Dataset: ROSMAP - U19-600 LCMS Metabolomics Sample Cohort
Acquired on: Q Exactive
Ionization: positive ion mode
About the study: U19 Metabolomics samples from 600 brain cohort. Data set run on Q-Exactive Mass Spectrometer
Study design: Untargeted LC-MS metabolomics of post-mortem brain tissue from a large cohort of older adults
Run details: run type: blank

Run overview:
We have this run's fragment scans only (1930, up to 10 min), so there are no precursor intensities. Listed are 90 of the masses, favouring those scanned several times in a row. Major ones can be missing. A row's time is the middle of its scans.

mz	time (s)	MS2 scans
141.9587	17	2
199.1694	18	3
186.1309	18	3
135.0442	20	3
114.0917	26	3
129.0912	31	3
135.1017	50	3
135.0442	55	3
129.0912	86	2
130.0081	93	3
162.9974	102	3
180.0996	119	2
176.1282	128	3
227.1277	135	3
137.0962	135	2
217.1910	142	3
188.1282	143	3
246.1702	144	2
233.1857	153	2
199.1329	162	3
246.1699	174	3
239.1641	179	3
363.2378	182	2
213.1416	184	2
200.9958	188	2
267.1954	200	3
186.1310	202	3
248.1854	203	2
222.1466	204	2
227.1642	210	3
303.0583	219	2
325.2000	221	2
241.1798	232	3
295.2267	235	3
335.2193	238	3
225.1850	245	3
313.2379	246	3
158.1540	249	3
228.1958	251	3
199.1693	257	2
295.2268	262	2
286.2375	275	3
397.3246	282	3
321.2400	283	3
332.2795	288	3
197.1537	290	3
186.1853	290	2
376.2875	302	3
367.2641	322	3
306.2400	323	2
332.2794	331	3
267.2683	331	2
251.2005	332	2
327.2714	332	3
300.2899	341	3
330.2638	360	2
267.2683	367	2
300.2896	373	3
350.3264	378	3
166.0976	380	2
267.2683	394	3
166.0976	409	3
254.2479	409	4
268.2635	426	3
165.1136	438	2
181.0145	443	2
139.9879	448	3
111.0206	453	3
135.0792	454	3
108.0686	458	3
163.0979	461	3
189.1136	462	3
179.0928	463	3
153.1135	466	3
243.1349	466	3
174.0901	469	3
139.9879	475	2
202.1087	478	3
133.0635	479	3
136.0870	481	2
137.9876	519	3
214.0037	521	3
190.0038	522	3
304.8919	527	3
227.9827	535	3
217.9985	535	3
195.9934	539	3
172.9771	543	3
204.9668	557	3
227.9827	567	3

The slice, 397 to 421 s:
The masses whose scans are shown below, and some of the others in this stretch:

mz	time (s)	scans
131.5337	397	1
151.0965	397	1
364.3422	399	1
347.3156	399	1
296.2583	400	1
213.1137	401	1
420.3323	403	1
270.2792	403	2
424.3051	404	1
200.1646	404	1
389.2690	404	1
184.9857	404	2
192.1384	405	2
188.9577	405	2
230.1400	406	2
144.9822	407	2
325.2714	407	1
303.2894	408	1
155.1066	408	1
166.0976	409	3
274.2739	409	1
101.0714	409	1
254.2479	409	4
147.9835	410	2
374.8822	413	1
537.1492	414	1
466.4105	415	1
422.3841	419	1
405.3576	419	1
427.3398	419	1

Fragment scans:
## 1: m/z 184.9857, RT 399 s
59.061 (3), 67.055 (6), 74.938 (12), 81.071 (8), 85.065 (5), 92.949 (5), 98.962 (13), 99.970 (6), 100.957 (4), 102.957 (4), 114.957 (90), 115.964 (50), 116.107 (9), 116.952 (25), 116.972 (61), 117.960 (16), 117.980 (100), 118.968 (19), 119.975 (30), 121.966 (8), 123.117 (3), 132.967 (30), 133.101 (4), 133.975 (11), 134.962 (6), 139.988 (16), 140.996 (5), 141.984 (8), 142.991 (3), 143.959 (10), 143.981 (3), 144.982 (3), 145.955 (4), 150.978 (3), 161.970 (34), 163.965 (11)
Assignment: Reads as inorganic or metal-containing ion. A better scan would help confirm this. (p = 0.78)

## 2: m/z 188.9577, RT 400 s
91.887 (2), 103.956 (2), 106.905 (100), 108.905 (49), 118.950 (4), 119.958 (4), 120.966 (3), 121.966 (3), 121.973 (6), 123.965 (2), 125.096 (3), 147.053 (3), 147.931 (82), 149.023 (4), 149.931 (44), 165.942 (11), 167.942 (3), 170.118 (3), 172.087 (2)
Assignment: Reads as inorganic or metal-containing ion. (p = 0.80)

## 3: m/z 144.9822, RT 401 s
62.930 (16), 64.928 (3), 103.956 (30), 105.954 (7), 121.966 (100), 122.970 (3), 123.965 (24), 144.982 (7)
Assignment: Reads as inorganic or metal-containing ion. (p = 0.80)

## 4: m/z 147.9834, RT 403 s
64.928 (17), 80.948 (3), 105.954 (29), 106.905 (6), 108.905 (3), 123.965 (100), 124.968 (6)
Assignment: Reads as inorganic or metal-containing ion. (p = 0.80)

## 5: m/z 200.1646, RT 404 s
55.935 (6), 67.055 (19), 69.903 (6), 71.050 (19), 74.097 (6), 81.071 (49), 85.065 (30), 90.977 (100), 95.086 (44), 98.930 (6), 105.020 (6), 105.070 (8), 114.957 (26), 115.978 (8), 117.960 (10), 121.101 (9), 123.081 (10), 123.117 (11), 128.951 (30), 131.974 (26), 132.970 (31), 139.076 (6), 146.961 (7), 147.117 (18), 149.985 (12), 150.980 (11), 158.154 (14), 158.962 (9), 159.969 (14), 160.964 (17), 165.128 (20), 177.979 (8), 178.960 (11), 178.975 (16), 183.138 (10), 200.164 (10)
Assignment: Ion formula C11H22NO2+; adduct and structure open. Some main peaks are unassigned, so the spectrum may be mixed.

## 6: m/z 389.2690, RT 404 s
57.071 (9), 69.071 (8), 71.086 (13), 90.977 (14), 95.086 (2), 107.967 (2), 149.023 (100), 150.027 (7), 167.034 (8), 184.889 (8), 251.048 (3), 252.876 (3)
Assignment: C24H37O4+; most likely C24H36O4 as [M+H]+. No structure assigned. (p = 0.86). Likely class: Benzene and substituted derivatives.
Peak formulas, by exact mass:
- 57.071 = C4H9+
- 69.071 = C5H9+
- 71.086 = C5H11+
- 149.023 = C8H5O3+
- 167.034 = C8H7O4+
Chance of each structure for C24H36O4 [M+H]+:
- 2-O-(2-cyclohexylethyl) 1-O-octyl benzene-1,2-dicarboxylate, CCCCCCCCOC(=O)c1ccccc1C(=O)OCCC1CCCCC1 (13%)
- CCCCC(CC)COC(=O)c1ccccc1C(=O)OCCC1CCCCC1 (13%)
- 2-O-(2-ethylcyclohexyl) 1-O-octyl benzene-1,2-dicarboxylate, CCCCCCCCOC(=O)c1ccccc1C(=O)OC1CCCCC1CC (5%)
- something else (69%)

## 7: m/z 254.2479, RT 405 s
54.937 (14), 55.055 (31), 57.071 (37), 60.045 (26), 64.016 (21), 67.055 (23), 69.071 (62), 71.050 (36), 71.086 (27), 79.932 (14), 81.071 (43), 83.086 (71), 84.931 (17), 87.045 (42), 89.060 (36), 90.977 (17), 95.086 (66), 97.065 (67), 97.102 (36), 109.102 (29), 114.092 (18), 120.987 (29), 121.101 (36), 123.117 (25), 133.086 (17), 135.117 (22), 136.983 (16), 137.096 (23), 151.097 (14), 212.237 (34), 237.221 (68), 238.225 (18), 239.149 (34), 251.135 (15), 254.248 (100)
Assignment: C16H32NO+; most likely C16H31NO as [M+H]+. No structure assigned. (p = 0.72).
Peak formulas, by exact mass:
- 55.055 = C4H7+ (loss of C12H25NO)
- 57.071 = C4H9+ (loss of C12H23NO)
- 60.045 = C2H6NO+ (loss of C14H26)
- 67.055 = C5H7+ (loss of C11H25NO)
- 69.071 = C5H9+ (loss of C11H23NO)
- 71.050 = C4H7O+ (loss of C12H25N)
- 71.086 = C5H11+ (loss of C11H21NO)
- 81.071 = C6H9+ (loss of C10H23NO)
- 83.086 = C6H11+ (loss of C10H21NO)
- 95.086 = C7H11+ (loss of C9H21NO)
- 97.065 = C6H9O+ (loss of C10H23N)
- 97.102 = C7H13+ (loss of C9H19NO)
- 109.102 = C8H13+ (loss of C8H19NO)
- 114.092 = C6H12NO+ (loss of C10H20)
- 121.101 = C9H13+
- 123.117 = C9H15+ (loss of C7H17NO)
- 135.117 = C10H15+
- 137.096 = C9H13O+
- 212.237 = C14H30N+ (loss of C2H2O)
- 254.248 = C16H32NO+ precursor

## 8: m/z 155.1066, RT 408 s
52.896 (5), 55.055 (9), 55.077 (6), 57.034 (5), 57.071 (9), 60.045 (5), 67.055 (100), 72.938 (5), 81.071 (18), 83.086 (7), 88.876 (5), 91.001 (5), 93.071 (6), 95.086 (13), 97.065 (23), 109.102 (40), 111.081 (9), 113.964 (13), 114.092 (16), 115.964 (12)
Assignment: C9H15O2+; most likely C9H14O2 as [M+H]+. No structure assigned. (p = 0.87).
Peak formulas, by exact mass:
- 55.055 = C4H7+ (loss of C5H8O2)
- 57.034 = C3H5O+ (loss of C6H10O)
- 57.071 = C4H9+ (loss of C5H6O2)
- 67.055 = C5H7+ (loss of C4H8O2)
- 81.071 = C6H9+ (loss of C3H6O2)
- 83.086 = C6H11+ (loss of C3H4O2)
- 93.071 = C7H9+ (loss of C2H6O2)
- 95.086 = C7H11+ (loss of C2H4O2)
- 97.065 = C6H9O+ (loss of C3H6O)
- 109.102 = C8H13+ (loss of CH2O2)
- 111.081 = C7H11O+ (loss of C2H4O)

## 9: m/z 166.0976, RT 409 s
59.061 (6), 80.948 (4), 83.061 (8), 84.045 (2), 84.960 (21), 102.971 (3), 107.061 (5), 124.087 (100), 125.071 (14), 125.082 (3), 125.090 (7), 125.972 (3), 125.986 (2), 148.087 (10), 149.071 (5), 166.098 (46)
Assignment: C8H12N3O+; most likely C8H11N3O as [M+H]+. No structure assigned. (p = 0.86).
Peak formulas, by exact mass:
- 59.061 = C2H7N2+ (loss of C6H5NO)
- 83.061 = C4H7N2+ (loss of C4H5NO)
- 107.061 = C6H7N2+ (loss of C2H5NO)
- 124.087 = C6H10N3+ (loss of C2H2O)
- 125.071 = C6H9N2O+ (loss of C2H3N)
- 148.087 = C8H10N3+ (loss of H2O)
- 149.071 = C8H9N2O+ (loss of NH3)
- 166.098 = C8H12N3O+ precursor
Chance of each structure for C8H11N3O [M+H]+:
- N-(2,4-diaminophenyl)acetamide, CC(=O)Nc1ccc(N)cc1N (8%)
- CC(=O)Nc1cnc(C)nc1C (in silico) (5%)
- N-(2,5-dimethylpyrimidin-4-yl)acetamide, CC(=O)Nc1nc(C)ncc1C (in silico) (3%)
- something else (84%)

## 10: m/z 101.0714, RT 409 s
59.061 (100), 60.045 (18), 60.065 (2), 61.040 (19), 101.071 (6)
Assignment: C4H9N2O+; most likely C4H8N2O as [M+H]+. No structure assigned. (p = 0.81). Likely class: Carboxylic acids and derivatives.
Peak formulas, by exact mass:
- 59.061 = C2H7N2+ (loss of C2H2O)
- 60.045 = C2H6NO+ (loss of C2H3N)
- 101.071 = C4H9N2O+ precursor
Chance of each structure for C4H8N2O [M+H]+:
- N-(1-aminoethylidene)acetamide, CC(=O)N=C(C)N (20%)
- N-(methyliminomethyl)acetamide, CN=CNC(C)=O (5%)
- something else (75%)

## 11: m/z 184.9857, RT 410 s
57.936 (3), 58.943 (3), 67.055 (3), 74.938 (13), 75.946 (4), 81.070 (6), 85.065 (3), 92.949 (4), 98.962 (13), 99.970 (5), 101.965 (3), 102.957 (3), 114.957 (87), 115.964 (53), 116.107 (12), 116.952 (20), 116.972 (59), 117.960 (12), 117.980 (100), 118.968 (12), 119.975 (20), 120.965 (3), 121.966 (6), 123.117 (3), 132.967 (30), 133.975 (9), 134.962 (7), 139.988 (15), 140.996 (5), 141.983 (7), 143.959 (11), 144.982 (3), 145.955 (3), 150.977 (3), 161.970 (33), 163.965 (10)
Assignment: Reads as inorganic or metal-containing ion. (p = 0.80)

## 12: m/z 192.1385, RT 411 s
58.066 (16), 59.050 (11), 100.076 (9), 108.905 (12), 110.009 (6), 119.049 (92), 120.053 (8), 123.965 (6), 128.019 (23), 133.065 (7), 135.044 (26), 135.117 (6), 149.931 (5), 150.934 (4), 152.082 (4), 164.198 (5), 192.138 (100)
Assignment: Likely DEET, CCN(CC)C(=O)c1cccc(C)c1 (C12H17NO, [M+H]+). (p = 0.87). Likely class: Benzene and substituted derivatives.
Peak formulas, by exact mass:
- 58.066 = C3H8N+ (loss of C9H10O)
- 59.050 = C3H7O+ (loss of C9H11N)
- 100.076 = C5H10NO+ from *C(=O)N(CC)CC
- 119.049 = C8H7O+ from *C(=O)c1cccc(C)c1
- 133.065 = C9H9O+ (loss of C3H9N)
- 135.117 = C10H15+ (loss of C2H3NO)
- 192.138 = C12H18NO+ precursor
Chance of each structure for C12H17NO [M+H]+:
- DEET, CCN(CC)C(=O)c1cccc(C)c1 (87%)
- N,N-diethyl-4-methylbenzamide, CCN(CC)C(=O)c1ccc(C)cc1 (3%)
- something else (10%)

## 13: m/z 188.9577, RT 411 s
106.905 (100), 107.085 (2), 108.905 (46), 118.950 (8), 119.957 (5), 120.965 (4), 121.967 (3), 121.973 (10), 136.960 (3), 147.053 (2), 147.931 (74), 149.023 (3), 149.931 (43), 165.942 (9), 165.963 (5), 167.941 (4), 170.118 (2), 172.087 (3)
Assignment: Reads as inorganic or metal-containing ion. (p = 0.80)

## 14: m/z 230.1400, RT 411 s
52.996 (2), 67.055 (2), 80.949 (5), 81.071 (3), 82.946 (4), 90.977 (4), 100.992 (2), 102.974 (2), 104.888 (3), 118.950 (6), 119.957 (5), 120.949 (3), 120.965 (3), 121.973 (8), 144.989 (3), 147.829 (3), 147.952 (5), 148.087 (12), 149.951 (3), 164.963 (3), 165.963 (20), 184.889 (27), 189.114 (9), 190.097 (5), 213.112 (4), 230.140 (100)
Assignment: Ion formula C12H16N5+; adduct and structure open. A better scan would help confirm this.

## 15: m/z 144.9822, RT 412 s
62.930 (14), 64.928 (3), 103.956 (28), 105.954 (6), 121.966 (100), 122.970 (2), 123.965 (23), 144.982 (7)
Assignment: Reads as inorganic or metal-containing ion. (p = 0.80)

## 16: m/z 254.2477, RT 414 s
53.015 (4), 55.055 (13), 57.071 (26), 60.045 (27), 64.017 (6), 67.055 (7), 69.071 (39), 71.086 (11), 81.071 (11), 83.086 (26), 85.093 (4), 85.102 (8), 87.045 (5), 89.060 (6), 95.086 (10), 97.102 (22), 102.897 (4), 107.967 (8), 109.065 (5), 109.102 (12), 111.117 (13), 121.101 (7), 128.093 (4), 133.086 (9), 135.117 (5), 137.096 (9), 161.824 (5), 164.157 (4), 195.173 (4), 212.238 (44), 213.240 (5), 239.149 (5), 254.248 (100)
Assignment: C16H32NO+; most likely C16H31NO as [M+H]+. No structure assigned. (p = 0.77).
Peak formulas, by exact mass:
- 55.055 = C4H7+ (loss of C12H25NO)
- 57.071 = C4H9+ (loss of C12H23NO)
- 60.045 = C2H6NO+ (loss of C14H26)
- 67.055 = C5H7+ (loss of C11H25NO)
- 69.071 = C5H9+ (loss of C11H23NO)
- 71.086 = C5H11+ (loss of C11H21NO)
- 81.071 = C6H9+ (loss of C10H23NO)
- 83.086 = C6H11+ (loss of C10H21NO)
- 85.102 = C6H13+ (loss of C10H19NO)
- 95.086 = C7H11+ (loss of C9H21NO)
- 97.102 = C7H13+ (loss of C9H19NO)
- 109.065 = C7H9O+
- 109.102 = C8H13+ (loss of C8H19NO)
- 111.117 = C8H15+ (loss of C8H17NO)
- 121.101 = C9H13+
- 135.117 = C10H15+
- 137.096 = C9H13O+
- 212.238 = C14H30N+ (loss of C2H2O)
- 254.248 = C16H32NO+ precursor

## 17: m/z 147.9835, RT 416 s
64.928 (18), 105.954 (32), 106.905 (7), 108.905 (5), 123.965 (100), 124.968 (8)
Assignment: Reads as inorganic or metal-containing ion. (p = 0.80)

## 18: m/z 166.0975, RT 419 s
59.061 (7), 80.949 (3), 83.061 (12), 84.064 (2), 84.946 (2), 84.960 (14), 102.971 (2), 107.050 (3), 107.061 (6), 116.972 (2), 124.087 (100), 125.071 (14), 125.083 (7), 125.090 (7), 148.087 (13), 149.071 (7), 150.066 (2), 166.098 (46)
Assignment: C8H12N3O+; most likely C8H11N3O as [M+H]+. No structure assigned. (p = 0.85).
Peak formulas, by exact mass:
- 59.061 = C2H7N2+ (loss of C6H5NO)
- 83.061 = C4H7N2+ (loss of C4H5NO)
- 107.061 = C6H7N2+ (loss of C2H5NO)
- 124.087 = C6H10N3+ (loss of C2H2O)
- 125.071 = C6H9N2O+ (loss of C2H3N)
- 148.087 = C8H10N3+ (loss of H2O)
- 149.071 = C8H9N2O+ (loss of NH3)
- 166.098 = C8H12N3O+ precursor
Chance of each structure for C8H11N3O [M+H]+:
- N-(2,4-diaminophenyl)acetamide, CC(=O)Nc1ccc(N)cc1N (8%)
- CC(=O)Nc1cnc(C)nc1C (in silico) (5%)
- N-(2,5-dimethylpyrimidin-4-yl)acetamide, CC(=O)Nc1nc(C)ncc1C (in silico) (3%)
- something else (84%)

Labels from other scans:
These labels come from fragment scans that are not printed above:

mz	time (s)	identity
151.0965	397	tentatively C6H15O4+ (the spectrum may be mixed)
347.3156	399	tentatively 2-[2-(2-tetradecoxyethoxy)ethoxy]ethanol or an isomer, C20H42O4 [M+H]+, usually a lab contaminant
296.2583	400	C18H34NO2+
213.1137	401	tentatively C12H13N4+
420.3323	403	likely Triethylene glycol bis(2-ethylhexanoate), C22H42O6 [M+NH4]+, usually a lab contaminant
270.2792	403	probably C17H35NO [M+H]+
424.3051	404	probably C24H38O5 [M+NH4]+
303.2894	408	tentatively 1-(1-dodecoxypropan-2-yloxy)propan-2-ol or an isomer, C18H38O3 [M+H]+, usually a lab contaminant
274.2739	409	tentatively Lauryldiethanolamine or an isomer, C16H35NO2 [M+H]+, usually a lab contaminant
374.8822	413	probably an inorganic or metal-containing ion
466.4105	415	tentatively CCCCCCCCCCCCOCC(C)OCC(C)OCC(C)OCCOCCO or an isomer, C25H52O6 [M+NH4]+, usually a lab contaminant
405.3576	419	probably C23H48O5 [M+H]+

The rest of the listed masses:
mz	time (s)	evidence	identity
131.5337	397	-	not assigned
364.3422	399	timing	probably [M+NH4]+ of the molecule that gives 347.3156 (tentatively 2-[2-(2-tetradecoxyethoxy)ethoxy]ethanol or an isomer), usually a lab contaminant
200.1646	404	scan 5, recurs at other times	probably C11H22NO2+ (the spectrum may be mixed) (perhaps background, or a peak's tail)
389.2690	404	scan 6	probably C24H36O4 [M+H]+
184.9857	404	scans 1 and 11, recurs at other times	probably an inorganic or metal-containing ion (perhaps background, or a peak's tail)
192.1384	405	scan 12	likely DEET, C12H17NO [M+H]+
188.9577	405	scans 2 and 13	probably an inorganic or metal-containing ion
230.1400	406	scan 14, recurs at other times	probably C12H16N5+ (perhaps background, or a peak's tail)
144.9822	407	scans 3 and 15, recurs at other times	probably an inorganic or metal-containing ion (perhaps background, or a peak's tail)
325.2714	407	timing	probably [M+Na]+ of the molecule that gives 303.2894 (tentatively 1-(1-dodecoxypropan-2-yloxy)propan-2-ol or an isomer), usually a lab contaminant
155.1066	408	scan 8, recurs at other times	probably C9H14O2 [M+H]+ (perhaps background, or a peak's tail)
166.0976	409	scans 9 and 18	probably C8H11N3O [M+H]+
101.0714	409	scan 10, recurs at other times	probably C4H8N2O [M+H]+ (perhaps background, or a peak's tail)
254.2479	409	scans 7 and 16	probably C16H31NO [M+H]+
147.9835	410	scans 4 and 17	probably an inorganic or metal-containing ion
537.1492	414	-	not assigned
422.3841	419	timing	probably [M+NH4]+ of the molecule that gives 405.3576 (C23H48O5)
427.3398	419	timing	probably [M+Na]+ of the molecule that gives 405.3576 (C23H48O5)

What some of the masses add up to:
- At 399 s, 2 masses probably come from one molecule, tentatively 2-[2-(2-tetradecoxyethoxy)ethoxy]ethanol or an isomer (C20H42O4), usually a lab contaminant: 347.3156 [M+H]+ and 364.3422 [M+NH4]+.
- At 408 s, 2 masses probably come from one molecule, tentatively 1-(1-dodecoxypropan-2-yloxy)propan-2-ol or an isomer (C18H38O3), usually a lab contaminant: 303.2894 [M+H]+ and 325.2714 [M+Na]+.
- At 419 s, 3 masses probably come from one molecule, C23H48O5: 405.3576 [M+H]+, 427.3398 [M+Na]+ and 422.3841 [M+NH4]+.